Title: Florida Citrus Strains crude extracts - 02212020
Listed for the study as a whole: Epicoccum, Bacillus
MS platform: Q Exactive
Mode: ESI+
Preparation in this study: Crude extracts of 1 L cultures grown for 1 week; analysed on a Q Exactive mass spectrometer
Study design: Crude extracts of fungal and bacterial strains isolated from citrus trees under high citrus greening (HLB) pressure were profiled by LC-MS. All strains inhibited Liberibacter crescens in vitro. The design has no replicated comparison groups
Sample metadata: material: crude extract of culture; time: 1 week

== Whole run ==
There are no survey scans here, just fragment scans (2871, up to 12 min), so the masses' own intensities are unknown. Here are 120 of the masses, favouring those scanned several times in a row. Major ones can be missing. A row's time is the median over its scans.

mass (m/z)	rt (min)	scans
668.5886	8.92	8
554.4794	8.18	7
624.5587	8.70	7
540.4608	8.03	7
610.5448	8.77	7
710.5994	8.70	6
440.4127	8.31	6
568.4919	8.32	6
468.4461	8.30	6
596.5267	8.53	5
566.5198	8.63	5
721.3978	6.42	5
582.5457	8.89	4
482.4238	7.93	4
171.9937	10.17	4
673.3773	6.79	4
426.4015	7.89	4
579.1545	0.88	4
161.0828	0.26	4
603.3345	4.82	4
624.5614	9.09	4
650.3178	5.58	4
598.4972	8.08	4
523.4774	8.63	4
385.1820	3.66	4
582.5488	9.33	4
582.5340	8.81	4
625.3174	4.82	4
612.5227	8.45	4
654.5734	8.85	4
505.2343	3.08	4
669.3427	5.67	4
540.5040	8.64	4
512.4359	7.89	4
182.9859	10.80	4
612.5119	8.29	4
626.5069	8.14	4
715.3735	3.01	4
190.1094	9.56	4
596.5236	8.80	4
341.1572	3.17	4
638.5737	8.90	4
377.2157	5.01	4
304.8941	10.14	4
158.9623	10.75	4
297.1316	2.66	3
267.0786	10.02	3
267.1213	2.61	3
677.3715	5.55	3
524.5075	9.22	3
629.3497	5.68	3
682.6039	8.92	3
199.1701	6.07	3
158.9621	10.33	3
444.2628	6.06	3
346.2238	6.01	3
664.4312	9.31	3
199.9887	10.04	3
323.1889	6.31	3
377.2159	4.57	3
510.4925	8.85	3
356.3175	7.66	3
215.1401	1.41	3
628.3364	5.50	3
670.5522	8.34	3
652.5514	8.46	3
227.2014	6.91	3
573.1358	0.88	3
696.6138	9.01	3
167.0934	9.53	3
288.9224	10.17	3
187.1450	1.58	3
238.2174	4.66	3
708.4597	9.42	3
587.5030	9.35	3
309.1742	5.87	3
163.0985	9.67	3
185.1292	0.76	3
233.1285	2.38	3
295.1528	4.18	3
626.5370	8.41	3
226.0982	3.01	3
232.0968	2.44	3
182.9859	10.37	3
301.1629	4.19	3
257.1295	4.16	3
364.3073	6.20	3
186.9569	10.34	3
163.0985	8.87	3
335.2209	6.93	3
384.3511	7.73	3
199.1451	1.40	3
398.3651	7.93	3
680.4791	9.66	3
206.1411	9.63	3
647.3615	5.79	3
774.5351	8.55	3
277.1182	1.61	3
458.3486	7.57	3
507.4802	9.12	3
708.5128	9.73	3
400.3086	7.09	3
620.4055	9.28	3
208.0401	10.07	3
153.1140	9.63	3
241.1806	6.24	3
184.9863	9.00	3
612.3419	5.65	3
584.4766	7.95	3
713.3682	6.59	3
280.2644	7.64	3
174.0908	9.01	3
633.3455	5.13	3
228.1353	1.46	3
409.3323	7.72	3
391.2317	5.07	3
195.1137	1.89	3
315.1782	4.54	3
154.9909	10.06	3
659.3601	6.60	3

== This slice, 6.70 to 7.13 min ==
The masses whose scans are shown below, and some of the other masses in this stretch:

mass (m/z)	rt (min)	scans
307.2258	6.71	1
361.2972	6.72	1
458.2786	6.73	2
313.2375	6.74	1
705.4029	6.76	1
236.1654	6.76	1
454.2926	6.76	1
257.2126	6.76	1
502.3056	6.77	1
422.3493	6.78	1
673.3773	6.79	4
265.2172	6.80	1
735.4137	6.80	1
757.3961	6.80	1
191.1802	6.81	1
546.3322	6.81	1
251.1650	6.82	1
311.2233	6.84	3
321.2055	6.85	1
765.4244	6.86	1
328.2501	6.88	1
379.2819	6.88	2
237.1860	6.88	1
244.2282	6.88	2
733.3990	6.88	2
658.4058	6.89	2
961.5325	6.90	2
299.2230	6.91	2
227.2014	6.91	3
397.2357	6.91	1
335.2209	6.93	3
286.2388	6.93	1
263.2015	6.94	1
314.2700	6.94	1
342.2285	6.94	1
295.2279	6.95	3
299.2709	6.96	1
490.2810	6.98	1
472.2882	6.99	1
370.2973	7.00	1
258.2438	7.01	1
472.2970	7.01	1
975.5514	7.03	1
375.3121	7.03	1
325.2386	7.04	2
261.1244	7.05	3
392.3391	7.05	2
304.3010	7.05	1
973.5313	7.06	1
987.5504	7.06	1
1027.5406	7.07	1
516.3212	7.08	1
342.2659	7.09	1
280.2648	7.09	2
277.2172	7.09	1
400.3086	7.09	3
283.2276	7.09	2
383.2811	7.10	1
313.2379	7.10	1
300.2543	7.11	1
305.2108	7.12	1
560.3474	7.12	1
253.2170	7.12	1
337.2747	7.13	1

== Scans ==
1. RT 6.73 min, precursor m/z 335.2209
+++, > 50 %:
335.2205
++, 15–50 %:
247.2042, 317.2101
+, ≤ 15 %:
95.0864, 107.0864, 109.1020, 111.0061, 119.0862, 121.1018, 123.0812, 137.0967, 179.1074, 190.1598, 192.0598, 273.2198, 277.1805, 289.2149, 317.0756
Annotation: C18H32NaO4+; most likely C18H32O4 as [M+Na]+. No structure assigned.
Peaks:
95.0864 = C7H11+
107.0864 = C8H11+
109.1020 = C8H13+
111.0061 = C3H4NaO3+
119.0862 = C9H11+
121.1018 = C9H13+
123.0812 = C8H11O+
137.0967 = C9H13O+ (loss of C9H19NaO3)
179.1074 = C11H15O2+
247.2042 = C15H28NaO+ (loss of C3H4O3)
273.2198 = C17H30NaO+ (loss of CH2O3)
289.2149 = C17H30NaO2+ (loss of CH2O2)
317.2101 = C18H30NaO3+ (loss of H2O)
335.2205 = precursor

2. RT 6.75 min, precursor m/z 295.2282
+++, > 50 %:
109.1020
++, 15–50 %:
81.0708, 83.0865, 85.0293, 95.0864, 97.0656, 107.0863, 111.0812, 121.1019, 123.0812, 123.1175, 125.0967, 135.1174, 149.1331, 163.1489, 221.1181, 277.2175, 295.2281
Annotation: Composition C18H31O3+; not identified further.
Peaks:
81.0708 = C6H9+
83.0865 = C6H11+
85.0293 = C4H5O2+
95.0864 = C7H11+
97.0656 = C6H9O+ (loss of C12H22O2)
107.0863 = C8H11+ (loss of C10H20O3)
109.1020 = C8H13+ (loss of C10H18O3)
111.0812 = C7H11O+ (loss of C11H20O2)
121.1019 = C9H13+ (loss of C9H18O3)
123.0812 = C8H11O+ (loss of C10H20O2)
123.1175 = C9H15+ (loss of C9H16O3)
125.0967 = C8H13O+ (loss of C10H18O2)
135.1174 = C10H15+ (loss of C8H16O3)
149.1331 = C11H17+ (loss of C7H14O3)
163.1489 = C12H19+ (loss of C6H12O3)
277.2175 = C18H29O2+ (loss of H2O)
295.2281 = precursor

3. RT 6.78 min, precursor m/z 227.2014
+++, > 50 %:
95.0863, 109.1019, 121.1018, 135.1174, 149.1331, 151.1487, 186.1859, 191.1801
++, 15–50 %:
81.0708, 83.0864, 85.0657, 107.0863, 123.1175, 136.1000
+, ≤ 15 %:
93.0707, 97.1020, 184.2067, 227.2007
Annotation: Composition C14H27O2+; not identified further.
Peaks:
81.0708 = C6H9+ (loss of C8H18O2)
83.0864 = C6H11+ (loss of C8H16O2)
85.0657 = C5H9O+ (loss of C9H18O)
93.0707 = C7H9+
95.0863 = C7H11+ (loss of C7H16O2)
97.1020 = C7H13+ (loss of C7H14O2)
107.0863 = C8H11+
109.1019 = C8H13+ (loss of C6H14O2)
121.1018 = C9H13+
123.1175 = C9H15+ (loss of C5H12O2)
149.1331 = C11H17+
151.1487 = C11H19+ (loss of C3H8O2)
191.1801 = C14H23+ (loss of 2 H2O)
227.2007 = precursor

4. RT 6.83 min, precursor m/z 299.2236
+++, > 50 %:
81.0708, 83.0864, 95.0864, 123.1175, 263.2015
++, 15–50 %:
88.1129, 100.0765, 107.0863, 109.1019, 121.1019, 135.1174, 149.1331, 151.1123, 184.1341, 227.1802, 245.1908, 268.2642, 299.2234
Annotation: Losses from the precursor: 2 H2O to 263.2015, 3 H2O to 245.1908. Small ions: 151.1123 C10H15O+, 149.1331 C11H17+, 135.1174 C10H15+, 123.1175 C9H15+, 121.1019 C9H13+, 109.1019 C8H13+, 107.0863 C8H11+, 95.0864 C7H11+, 88.1129 C5H14N+, 83.0864 C6H11+, 81.0708 C6H9+.

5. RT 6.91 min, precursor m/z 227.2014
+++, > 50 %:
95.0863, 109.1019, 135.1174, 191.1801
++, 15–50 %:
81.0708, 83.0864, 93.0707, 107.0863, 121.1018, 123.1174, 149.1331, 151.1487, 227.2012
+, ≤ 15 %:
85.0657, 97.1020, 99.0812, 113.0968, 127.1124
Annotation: Composition C14H27O2+; not identified further.
Peaks:
81.0708 = C6H9+ (loss of C8H18O2)
83.0864 = C6H11+ (loss of C8H16O2)
85.0657 = C5H9O+ (loss of C9H18O)
93.0707 = C7H9+
95.0863 = C7H11+ (loss of C7H16O2)
97.1020 = C7H13+ (loss of C7H14O2)
99.0812 = C6H11O+ (loss of C8H16O)
107.0863 = C8H11+
109.1019 = C8H13+ (loss of C6H14O2)
113.0968 = C7H13O+ (loss of C7H14O)
121.1018 = C9H13+
123.1174 = C9H15+ (loss of C5H12O2)
127.1124 = C8H15O+ (loss of C6H12O)
149.1331 = C11H17+
151.1487 = C11H19+ (loss of C3H8O2)
191.1801 = C14H23+ (loss of 2 H2O)
227.2012 = precursor

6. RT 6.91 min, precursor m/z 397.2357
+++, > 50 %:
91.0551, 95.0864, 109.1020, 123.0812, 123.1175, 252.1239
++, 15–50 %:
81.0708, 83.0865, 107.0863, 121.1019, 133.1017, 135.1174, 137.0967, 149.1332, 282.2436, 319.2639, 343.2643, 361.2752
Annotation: Small ions: 149.1332 C11H17+, 137.0967 C9H13O+, 135.1174 C10H15+, 133.1017 C10H13+, 123.1175 C9H15+, 123.0812 C8H11O+, 121.1019 C9H13+, 109.1020 C8H13+, 107.0863 C8H11+, 95.0864 C7H11+, 91.0551 C7H7+, 83.0865 C6H11+, 81.0708 C6H9+. Tentative formulas, best first: C20H33N2O6+ 0.09.

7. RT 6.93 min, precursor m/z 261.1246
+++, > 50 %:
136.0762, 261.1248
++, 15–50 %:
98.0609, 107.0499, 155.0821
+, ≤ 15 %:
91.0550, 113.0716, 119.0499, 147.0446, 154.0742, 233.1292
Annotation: [M+H]+, C14H16N2O3, O=C1NC(Cc2ccc(O)cc2)C(=O)N2CCCC12, cyclo(tyrosyl-prolyl) [level 2].
Peaks:
98.0609 = C5H8NO+ (loss of C9H9NO2)
107.0499 = C7H7O+ hydroxybenzyl
113.0716 = C5H9N2O+ (loss of C9H8O2)
119.0499 = C8H7O+ (loss of C6H10N2O2)
136.0762 = C8H10NO+ tyrosine immonium
147.0446 = C9H7O2+ (loss of C5H10N2O)
155.0821 = C7H11N2O2+ (piece *C1NC(=O)C2CCCN2C1=O)
233.1292 = C13H17N2O2+ (loss of CO)
261.1248 = precursor

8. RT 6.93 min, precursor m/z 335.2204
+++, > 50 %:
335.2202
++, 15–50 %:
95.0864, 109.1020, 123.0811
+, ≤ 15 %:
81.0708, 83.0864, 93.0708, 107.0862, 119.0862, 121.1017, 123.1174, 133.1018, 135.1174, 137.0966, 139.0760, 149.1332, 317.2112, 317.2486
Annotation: C18H32NaO4+; most likely C18H32O4 as [M+Na]+. No structure assigned. This scan alone may not settle the call.
Peaks:
81.0708 = C6H9+
83.0864 = C6H11+
93.0708 = C7H9+
95.0864 = C7H11+
107.0862 = C8H11+
109.1020 = C8H13+
119.0862 = C9H11+
121.1017 = C9H13+
123.0811 = C8H11O+
123.1174 = C9H15+
133.1018 = C10H13+
135.1174 = C10H15+
137.0966 = C9H13O+ (loss of C9H19NaO3)
139.0760 = C8H11O2+ (loss of C10H21NaO2)
149.1332 = C11H17+ (loss of C7H15NaO4)
317.2112 = C18H30NaO3+ (loss of H2O)
335.2202 = precursor

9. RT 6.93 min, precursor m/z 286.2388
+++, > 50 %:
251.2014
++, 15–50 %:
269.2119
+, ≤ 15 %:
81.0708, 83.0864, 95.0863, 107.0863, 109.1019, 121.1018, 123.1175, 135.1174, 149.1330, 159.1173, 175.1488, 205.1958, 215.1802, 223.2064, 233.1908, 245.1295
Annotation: Composition C16H32NO3+; not identified further.
Peaks:
81.0708 = C6H9+
95.0863 = C7H11+ (loss of C9H21NO3)
109.1019 = C8H13+ (loss of C8H19NO3)
121.1018 = C9H13+
123.1175 = C9H15+ (loss of C7H17NO3)
135.1174 = C10H15+
205.1958 = C15H25+
215.1802 = C16H23+
223.2064 = C15H27O+ (loss of CH5NO2)
233.1908 = C16H25O+ (loss of 2 H2O + NH3)
251.2014 = C16H27O2+ (loss of H2O + NH3)
269.2119 = C16H29O3+ (loss of NH3)

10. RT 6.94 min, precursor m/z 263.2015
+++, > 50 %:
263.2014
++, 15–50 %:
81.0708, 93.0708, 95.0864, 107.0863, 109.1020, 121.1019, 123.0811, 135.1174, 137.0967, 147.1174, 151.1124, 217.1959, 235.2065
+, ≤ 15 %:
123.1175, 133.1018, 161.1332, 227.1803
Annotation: Composition C17H27O2+; not identified further.
Peaks:
81.0708 = C6H9+ (loss of C11H18O2)
93.0708 = C7H9+ (loss of C10H18O2)
95.0864 = C7H11+ (loss of C10H16O2)
107.0863 = C8H11+ (loss of C9H16O2)
109.1020 = C8H13+ (loss of C9H14O2)
121.1019 = C9H13+ (loss of C8H14O2)
123.0811 = C8H11O+ (loss of C9H16O)
123.1175 = C9H15+ (loss of C8H12O2)
133.1018 = C10H13+ (loss of C7H14O2)
135.1174 = C10H15+ (loss of C7H12O2)
137.0967 = C9H13O+ (loss of C8H14O)
147.1174 = C11H15+ (loss of C6H12O2)
151.1124 = C10H15O+ (loss of C7H12O)
161.1332 = C12H17+ (loss of C5H10O2)
217.1959 = C16H25+ (loss of CH2O2)
227.1803 = C17H23+ (loss of 2 H2O)
235.2065 = C16H27O+ (loss of CO)
263.2014 = precursor

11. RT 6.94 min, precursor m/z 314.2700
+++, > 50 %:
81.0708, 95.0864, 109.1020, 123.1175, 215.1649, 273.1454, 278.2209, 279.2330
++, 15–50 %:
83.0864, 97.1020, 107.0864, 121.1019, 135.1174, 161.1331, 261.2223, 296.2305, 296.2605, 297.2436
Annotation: C18H36NO3+; most likely C18H32O3 as [M+NH4]+. No structure assigned.
Peaks:
81.0708 = C6H9+
83.0864 = C6H11+
95.0864 = C7H11+
97.1020 = C7H13+
107.0864 = C8H11+
109.1020 = C8H13+
121.1019 = C9H13+
123.1175 = C9H15+ (loss of C9H21NO3)
135.1174 = C10H15+
161.1331 = C12H17+
215.1649 = C12H23O3+ (loss of C6H13N)
261.2223 = C18H29O+ (loss of 2 H2O + NH3)
279.2330 = C18H31O2+ (loss of H2O + NH3)
296.2605 = C18H34NO2+ (loss of H2O)
297.2436 = C18H33O3+ (loss of NH3)

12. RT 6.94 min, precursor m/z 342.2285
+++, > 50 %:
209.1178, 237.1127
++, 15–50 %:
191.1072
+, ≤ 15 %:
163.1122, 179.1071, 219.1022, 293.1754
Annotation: C18H32NO5+; most likely C18H28O5 as [M+NH4]+. No structure assigned. Much of the strong signal is not assigned to this ion.

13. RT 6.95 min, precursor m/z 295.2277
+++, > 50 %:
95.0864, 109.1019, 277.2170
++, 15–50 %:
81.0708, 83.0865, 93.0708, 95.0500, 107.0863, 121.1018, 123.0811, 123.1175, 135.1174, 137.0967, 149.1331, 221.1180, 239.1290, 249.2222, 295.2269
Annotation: Composition C18H31O3+; not identified further.
Peaks:
81.0708 = C6H9+
83.0865 = C6H11+
93.0708 = C7H9+
95.0500 = C6H7O+
95.0864 = C7H11+
107.0863 = C8H11+ (loss of C10H20O3)
109.1019 = C8H13+ (loss of C10H18O3)
121.1018 = C9H13+ (loss of C9H18O3)
123.0811 = C8H11O+ (loss of C10H20O2)
123.1175 = C9H15+ (loss of C9H16O3)
135.1174 = C10H15+ (loss of C8H16O3)
137.0967 = C9H13O+ (loss of C9H18O2)
149.1331 = C11H17+ (loss of C7H14O3)
249.2222 = C17H29O+ (loss of CH2O2)
277.2170 = C18H29O2+ (loss of H2O)
295.2269 = precursor

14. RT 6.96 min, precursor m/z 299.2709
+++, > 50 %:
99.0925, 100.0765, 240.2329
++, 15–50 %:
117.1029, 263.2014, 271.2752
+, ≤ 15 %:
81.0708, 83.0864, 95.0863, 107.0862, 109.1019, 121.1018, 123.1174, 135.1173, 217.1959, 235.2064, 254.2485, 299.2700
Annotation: C17H35N2O2+; most likely C17H34N2O2 as [M+H]+. No structure assigned.
Peaks:
81.0708 = C6H9+
83.0864 = C6H11+
95.0863 = C7H11+
99.0925 = C5H11N2+
100.0765 = C5H10NO+ (loss of C12H25NO)
107.0862 = C8H11+
109.1019 = C8H13+ (loss of C9H22N2O2)
117.1029 = C5H13N2O+ (loss of C12H22O)
121.1018 = C9H13+
123.1174 = C9H15+ (loss of C8H20N2O2)
135.1173 = C10H15+
217.1959 = C16H25+
235.2064 = C16H27O+
240.2329 = C15H30NO+ (loss of C2H5NO)
254.2485 = C16H32NO+ (loss of CH3NO)
271.2752 = C16H35N2O+ (loss of CO)
299.2700 = precursor

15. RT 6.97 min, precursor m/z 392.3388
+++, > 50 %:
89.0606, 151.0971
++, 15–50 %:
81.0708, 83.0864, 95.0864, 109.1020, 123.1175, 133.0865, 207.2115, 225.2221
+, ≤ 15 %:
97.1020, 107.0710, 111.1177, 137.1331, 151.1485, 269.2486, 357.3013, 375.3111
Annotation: C21H46NO5+; most likely C21H42O5 as [M+NH4]+. No structure assigned.
Peaks:
81.0708 = C6H9+
83.0864 = C6H11+
95.0864 = C7H11+
97.1020 = C7H13+
107.0710 = C4H11O3+
109.1020 = C8H13+
111.1177 = C8H15+
123.1175 = C9H15+
137.1331 = C10H17+
151.0971 = C6H15O4+
151.1485 = C11H19+
207.2115 = C15H27+
357.3013 = C21H41O4+ (loss of H2O + NH3)
375.3111 = C21H43O5+ (loss of NH3)

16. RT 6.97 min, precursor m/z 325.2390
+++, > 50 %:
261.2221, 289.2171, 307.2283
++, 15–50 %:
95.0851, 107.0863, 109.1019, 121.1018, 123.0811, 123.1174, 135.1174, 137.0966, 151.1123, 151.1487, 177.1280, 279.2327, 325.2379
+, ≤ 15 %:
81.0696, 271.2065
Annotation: Composition C19H33O4+; not identified further.
Peaks:
81.0696 = C6H9+
95.0851 = C7H11+
107.0863 = C8H11+
109.1019 = C8H13+
121.1018 = C9H13+
123.0811 = C8H11O+
123.1174 = C9H15+
135.1174 = C10H15+ (loss of C9H18O4)
137.0966 = C9H13O+ (loss of C10H20O3)
151.1123 = C10H15O+ (loss of C9H18O3)
151.1487 = C11H19+ (loss of C8H14O4)
177.1280 = C12H17O+ (loss of C7H16O3)
261.2221 = C18H29O+ (loss of CH2O2 + H2O)
271.2065 = C19H27O+ (loss of 3 H2O)
279.2327 = C18H31O2+ (loss of CH2O2)
289.2171 = C19H29O2+ (loss of 2 H2O)
307.2283 = C19H31O3+ (loss of H2O)
325.2379 = precursor

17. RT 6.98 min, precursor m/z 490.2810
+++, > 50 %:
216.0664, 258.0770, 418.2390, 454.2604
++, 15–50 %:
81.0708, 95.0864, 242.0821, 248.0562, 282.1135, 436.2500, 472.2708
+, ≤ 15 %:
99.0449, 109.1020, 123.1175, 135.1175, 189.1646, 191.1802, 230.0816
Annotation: Composition C27H40NO7+; not identified further.
Peaks:
81.0708 = C6H9+
95.0864 = C7H11+
99.0449 = C5H7O2+
109.1020 = C8H13+
123.1175 = C9H15+
135.1175 = C10H15+
189.1646 = C14H21+
191.1802 = C14H23+
216.0664 = C12H10NO3+
230.0816 = C13H12NO3+
242.0821 = C14H12NO3+
248.0562 = C12H10NO5+
258.0770 = C14H12NO4+
418.2390 = C27H32NO3+
436.2500 = C27H34NO4+ (loss of 3 H2O)
454.2604 = C27H36NO5+ (loss of 2 H2O)
472.2708 = C27H38NO6+ (loss of H2O)

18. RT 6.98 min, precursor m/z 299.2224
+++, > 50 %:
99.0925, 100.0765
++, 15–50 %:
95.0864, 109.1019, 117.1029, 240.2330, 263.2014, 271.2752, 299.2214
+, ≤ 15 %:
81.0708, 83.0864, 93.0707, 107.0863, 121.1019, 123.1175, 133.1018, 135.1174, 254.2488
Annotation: Composition C17H31O4+; not identified further. This scan alone may not settle the call. Much of the strong signal is not assigned to this ion.

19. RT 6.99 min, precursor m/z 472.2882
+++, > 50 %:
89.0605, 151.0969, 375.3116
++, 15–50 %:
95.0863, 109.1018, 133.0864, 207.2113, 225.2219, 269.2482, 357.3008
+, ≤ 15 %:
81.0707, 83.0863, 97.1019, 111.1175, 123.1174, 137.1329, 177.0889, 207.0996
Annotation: Small ions: 137.1329 C10H17+, 133.0864 C6H13O3+, 123.1174 C9H15+, 111.1175 C8H15+, 109.1018 C8H13+, 97.1019 C7H13+, 95.0863 C7H11+, 89.0605 C4H9O2+, 83.0863 C6H11+, 81.0707 C6H9+.

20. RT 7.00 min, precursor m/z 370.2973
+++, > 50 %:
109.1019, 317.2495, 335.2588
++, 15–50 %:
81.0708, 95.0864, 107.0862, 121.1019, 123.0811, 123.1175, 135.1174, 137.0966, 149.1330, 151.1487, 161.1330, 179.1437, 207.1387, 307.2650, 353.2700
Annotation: Best ion formula, uncertain: C21H40NO4+.
Peaks:
81.0708 = C6H9+
95.0864 = C7H11+
107.0862 = C8H11+
109.1019 = C8H13+
121.1019 = C9H13+
123.0811 = C8H11O+
123.1175 = C9H15+
135.1174 = C10H15+
137.0966 = C9H13O+
149.1330 = C11H17+
151.1487 = C11H19+
161.1330 = C12H17+
179.1437 = C12H19O+ (loss of C9H21NO3)
307.2650 = C20H35O2+ (loss of CH5NO2)
317.2495 = C21H33O2+ (loss of 2 H2O + NH3)
335.2588 = C21H35O3+ (loss of H2O + NH3)
353.2700 = C21H37O4+ (loss of NH3)

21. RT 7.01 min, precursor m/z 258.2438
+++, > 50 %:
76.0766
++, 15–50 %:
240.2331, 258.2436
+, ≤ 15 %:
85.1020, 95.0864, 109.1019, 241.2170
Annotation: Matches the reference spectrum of Lauric isopropanolamide. Formula C15H31NO2, ion [M+H]+, structure CCCCCCCCCCCC(=O)NCC(C)O. Branching and double-bond position are not determined by this spectrum.
Peaks:
76.0766 = C3H10NO+ (loss of C12H22O)
85.1020 = C6H13+ (loss of C9H19NO2)
95.0864 = C7H11+
109.1019 = C8H13+
240.2331 = C15H30NO+ (loss of H2O)
241.2170 = C15H29O2+ (loss of NH3)
258.2436 = precursor

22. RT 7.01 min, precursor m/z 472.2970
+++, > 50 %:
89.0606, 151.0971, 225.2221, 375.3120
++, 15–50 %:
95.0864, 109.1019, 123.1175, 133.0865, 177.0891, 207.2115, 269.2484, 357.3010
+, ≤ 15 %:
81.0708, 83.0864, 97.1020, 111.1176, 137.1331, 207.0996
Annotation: Small ions: 137.1331 C10H17+, 133.0865 C6H13O3+, 123.1175 C9H15+, 111.1176 C8H15+, 109.1019 C8H13+, 97.1020 C7H13+, 95.0864 C7H11+, 89.0606 C4H9O2+, 83.0864 C6H11+, 81.0708 C6H9+.

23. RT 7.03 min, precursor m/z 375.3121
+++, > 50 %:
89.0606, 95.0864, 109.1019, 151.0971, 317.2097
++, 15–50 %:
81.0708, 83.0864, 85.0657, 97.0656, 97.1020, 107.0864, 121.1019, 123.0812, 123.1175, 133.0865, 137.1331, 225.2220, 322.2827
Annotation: Comes out with scan 15, and the two masses fit one molecule, C21H42O5, as [M+NH4]+ there and [M+H]+ here. The ion is then C21H43O5+.
Peaks:
81.0708 = C6H9+
83.0864 = C6H11+
85.0657 = C5H9O+
95.0864 = C7H11+
97.0656 = C6H9O+
97.1020 = C7H13+
107.0864 = C8H11+
109.1019 = C8H13+
121.1019 = C9H13+
123.0812 = C8H11O+
123.1175 = C9H15+
137.1331 = C10H17+
151.0971 = C6H15O4+
225.2220 = C15H29O+ (loss of C6H14O4)

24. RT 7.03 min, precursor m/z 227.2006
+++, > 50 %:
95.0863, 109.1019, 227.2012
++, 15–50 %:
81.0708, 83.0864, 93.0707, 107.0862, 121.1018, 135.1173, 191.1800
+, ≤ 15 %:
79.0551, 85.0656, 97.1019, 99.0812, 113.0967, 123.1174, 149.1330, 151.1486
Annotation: C14H27O2+; most likely C14H26O2 as [M+H]+. No structure assigned.
Peaks:
79.0551 = C6H7+
81.0708 = C6H9+ (loss of C8H18O2)
83.0864 = C6H11+ (loss of C8H16O2)
85.0656 = C5H9O+ (loss of C9H18O)
93.0707 = C7H9+
95.0863 = C7H11+ (loss of C7H16O2)
97.1019 = C7H13+ (loss of C7H14O2)
99.0812 = C6H11O+ (loss of C8H16O)
107.0862 = C8H11+
109.1019 = C8H13+ (loss of C6H14O2)
113.0967 = C7H13O+ (loss of C7H14O)
121.1018 = C9H13+
123.1174 = C9H15+ (loss of C5H12O2)
149.1330 = C11H17+
151.1486 = C11H19+ (loss of C3H8O2)
191.1800 = C14H23+ (loss of 2 H2O)
227.2012 = precursor
Structure candidates for C14H26O2 [M+H]+, most likely first:
26% 14-hydroxytetradec-9-en-2-one, CC(=O)CCCCCCC=CCCCCO
74% not listed

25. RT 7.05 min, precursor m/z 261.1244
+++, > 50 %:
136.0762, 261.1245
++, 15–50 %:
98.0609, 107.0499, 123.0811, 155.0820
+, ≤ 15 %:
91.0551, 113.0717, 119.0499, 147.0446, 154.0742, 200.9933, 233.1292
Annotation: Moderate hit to cyclo(tyrosyl-prolyl), O=C1NC(Cc2ccc(O)cc2)C(=O)N2CCCC12; C14H16N2O3 as [M+H]+. The formula is firmer than the structure.
Peaks:
98.0609 = C5H8NO+ (loss of C9H9NO2)
107.0499 = C7H7O+ (loss of C7H10N2O2)
113.0717 = C5H9N2O+ (loss of C9H8O2)
119.0499 = C8H7O+ (loss of C6H10N2O2)
136.0762 = C8H10NO+ (loss of C6H7NO2)
147.0446 = C9H7O2+ (loss of C5H10N2O)
155.0820 = C7H11N2O2+ (loss of C7H6O)
233.1292 = C13H17N2O2+ (loss of CO)
261.1245 = precursor

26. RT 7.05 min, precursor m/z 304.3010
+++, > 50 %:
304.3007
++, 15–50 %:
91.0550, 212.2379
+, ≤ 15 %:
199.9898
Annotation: Composition C21H38N+; not identified further.
Peaks:
91.0550 = C7H7+
212.2379 = C14H30N+ (loss of C7H8)
304.3007 = precursor

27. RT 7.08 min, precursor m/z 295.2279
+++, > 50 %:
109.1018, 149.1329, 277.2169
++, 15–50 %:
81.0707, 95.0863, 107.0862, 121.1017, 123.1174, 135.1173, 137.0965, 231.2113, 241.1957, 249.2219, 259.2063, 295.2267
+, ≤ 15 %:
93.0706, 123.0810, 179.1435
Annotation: Composition C18H31O3+; not identified further.
Peaks:
81.0707 = C6H9+
93.0706 = C7H9+
95.0863 = C7H11+
107.0862 = C8H11+ (loss of C10H20O3)
109.1018 = C8H13+ (loss of C10H18O3)
121.1017 = C9H13+ (loss of C9H18O3)
123.0810 = C8H11O+ (loss of C10H20O2)
123.1174 = C9H15+ (loss of C9H16O3)
135.1173 = C10H15+ (loss of C8H16O3)
137.0965 = C9H13O+ (loss of C9H18O2)
149.1329 = C11H17+ (loss of C7H14O3)
179.1435 = C12H19O+ (loss of C6H12O2)
231.2113 = C17H27+ (loss of CH2O2 + H2O)
241.1957 = C18H25+ (loss of 3 H2O)
249.2219 = C17H29O+ (loss of CH2O2)
259.2063 = C18H27O+ (loss of 2 H2O)
277.2169 = C18H29O2+ (loss of H2O)
295.2267 = precursor

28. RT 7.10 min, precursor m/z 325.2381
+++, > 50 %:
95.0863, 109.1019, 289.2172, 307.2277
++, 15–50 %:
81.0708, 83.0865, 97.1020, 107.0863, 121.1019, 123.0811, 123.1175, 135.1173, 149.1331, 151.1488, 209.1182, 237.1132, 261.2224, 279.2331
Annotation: Composition C19H33O4+; not identified further.
Peaks:
81.0708 = C6H9+
83.0865 = C6H11+
95.0863 = C7H11+
97.1020 = C7H13+
107.0863 = C8H11+
109.1019 = C8H13+
121.1019 = C9H13+
123.0811 = C8H11O+
123.1175 = C9H15+
135.1173 = C10H15+ (loss of C9H18O4)
149.1331 = C11H17+ (loss of C8H16O4)
151.1488 = C11H19+ (loss of C8H14O4)
209.1182 = C12H17O3+ (loss of C7H16O)
261.2224 = C18H29O+ (loss of CH2O2 + H2O)
279.2331 = C18H31O2+ (loss of CH2O2)
289.2172 = C19H29O2+ (loss of 2 H2O)
307.2277 = C19H31O3+ (loss of H2O)

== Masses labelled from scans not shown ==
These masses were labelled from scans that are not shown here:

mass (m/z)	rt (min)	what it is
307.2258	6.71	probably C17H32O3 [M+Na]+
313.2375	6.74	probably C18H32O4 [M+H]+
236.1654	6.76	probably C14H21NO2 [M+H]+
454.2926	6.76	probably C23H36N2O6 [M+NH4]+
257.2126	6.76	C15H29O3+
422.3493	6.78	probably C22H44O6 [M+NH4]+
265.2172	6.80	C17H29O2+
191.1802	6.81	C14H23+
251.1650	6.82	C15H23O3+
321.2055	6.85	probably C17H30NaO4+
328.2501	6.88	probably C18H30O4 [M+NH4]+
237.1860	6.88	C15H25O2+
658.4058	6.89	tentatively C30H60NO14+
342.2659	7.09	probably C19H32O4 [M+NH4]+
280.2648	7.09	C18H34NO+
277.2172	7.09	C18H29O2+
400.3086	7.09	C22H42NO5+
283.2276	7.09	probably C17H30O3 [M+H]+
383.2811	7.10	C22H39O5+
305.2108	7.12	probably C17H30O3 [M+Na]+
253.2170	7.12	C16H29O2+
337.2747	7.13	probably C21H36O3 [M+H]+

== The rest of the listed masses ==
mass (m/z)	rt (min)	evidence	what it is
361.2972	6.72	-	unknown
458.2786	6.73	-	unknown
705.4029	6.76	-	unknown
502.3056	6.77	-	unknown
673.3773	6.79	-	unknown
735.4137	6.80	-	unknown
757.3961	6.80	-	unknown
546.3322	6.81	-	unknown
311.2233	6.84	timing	probably [M+H]+ of the molecule that gives 328.2501 (C18H30O4)
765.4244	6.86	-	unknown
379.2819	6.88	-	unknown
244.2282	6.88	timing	probably [M+NH4]+ of the molecule that gives 227.2014 (C14H26O2)
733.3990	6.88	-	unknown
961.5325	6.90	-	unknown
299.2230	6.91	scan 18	probably C17H31O4+ (the spectrum may be mixed)
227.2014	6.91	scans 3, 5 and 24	probably C14H26O2 [M+H]+
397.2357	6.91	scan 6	unknown
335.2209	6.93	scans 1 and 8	probably C18H32O4 [M+Na]+
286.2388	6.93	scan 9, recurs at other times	C16H32NO3+ (perhaps background, or a peak's tail)
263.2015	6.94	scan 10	C17H27O2+
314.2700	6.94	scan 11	probably C18H32O3 [M+NH4]+
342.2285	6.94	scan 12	probably C18H28O5 [M+NH4]+ (the spectrum may be mixed)
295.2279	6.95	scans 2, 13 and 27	C18H31O3+
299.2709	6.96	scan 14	probably C17H34N2O2 [M+H]+
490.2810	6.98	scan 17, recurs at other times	C27H40NO7+ (perhaps background, or a peak's tail)
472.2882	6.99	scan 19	unknown
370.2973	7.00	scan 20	tentatively C21H40NO4+
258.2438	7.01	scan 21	putatively Lauric isopropanolamide or an isomer, C15H31NO2 [M+H]+
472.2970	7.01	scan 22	unknown
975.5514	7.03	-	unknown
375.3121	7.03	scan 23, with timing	probably [M+H]+ of the molecule that gives 392.3391 (C21H42O5)
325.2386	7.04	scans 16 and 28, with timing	probably [M+H]+ of the molecule that gives 342.2659 (C19H32O4)
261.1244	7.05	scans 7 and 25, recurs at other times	putatively cyclo(tyrosyl-prolyl), C14H16N2O3 [M+H]+ (perhaps background, or a peak's tail)
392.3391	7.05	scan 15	probably C21H42O5 [M+NH4]+
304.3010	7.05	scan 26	C21H38N+
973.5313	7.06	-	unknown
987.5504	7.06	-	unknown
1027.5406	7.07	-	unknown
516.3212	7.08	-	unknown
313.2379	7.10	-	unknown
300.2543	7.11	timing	probably [M+NH4]+ of the molecule that gives 283.2276 (C17H30O3)
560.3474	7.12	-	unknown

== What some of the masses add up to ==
- At 6.88 min, 2 masses probably come from one molecule, C18H30O4: 328.2501 [M+NH4]+ and 311.2233 [M+H]+.
- At 6.91 min, 2 masses probably come from one molecule, C14H26O2: 227.2014 [M+H]+ and 244.2282 [M+NH4]+.
- At 7.05 min, 2 masses probably come from one molecule, C21H42O5: 392.3391 [M+NH4]+ and 375.3121 [M+H]+.
- At 7.09 min, 2 masses probably come from one molecule, C19H32O4: 342.2659 [M+NH4]+ and 325.2386 [M+H]+.
- At 7.09 min, 2 masses probably come from one molecule, C17H30O3: 283.2276 [M+H]+ and 300.2543 [M+NH4]+.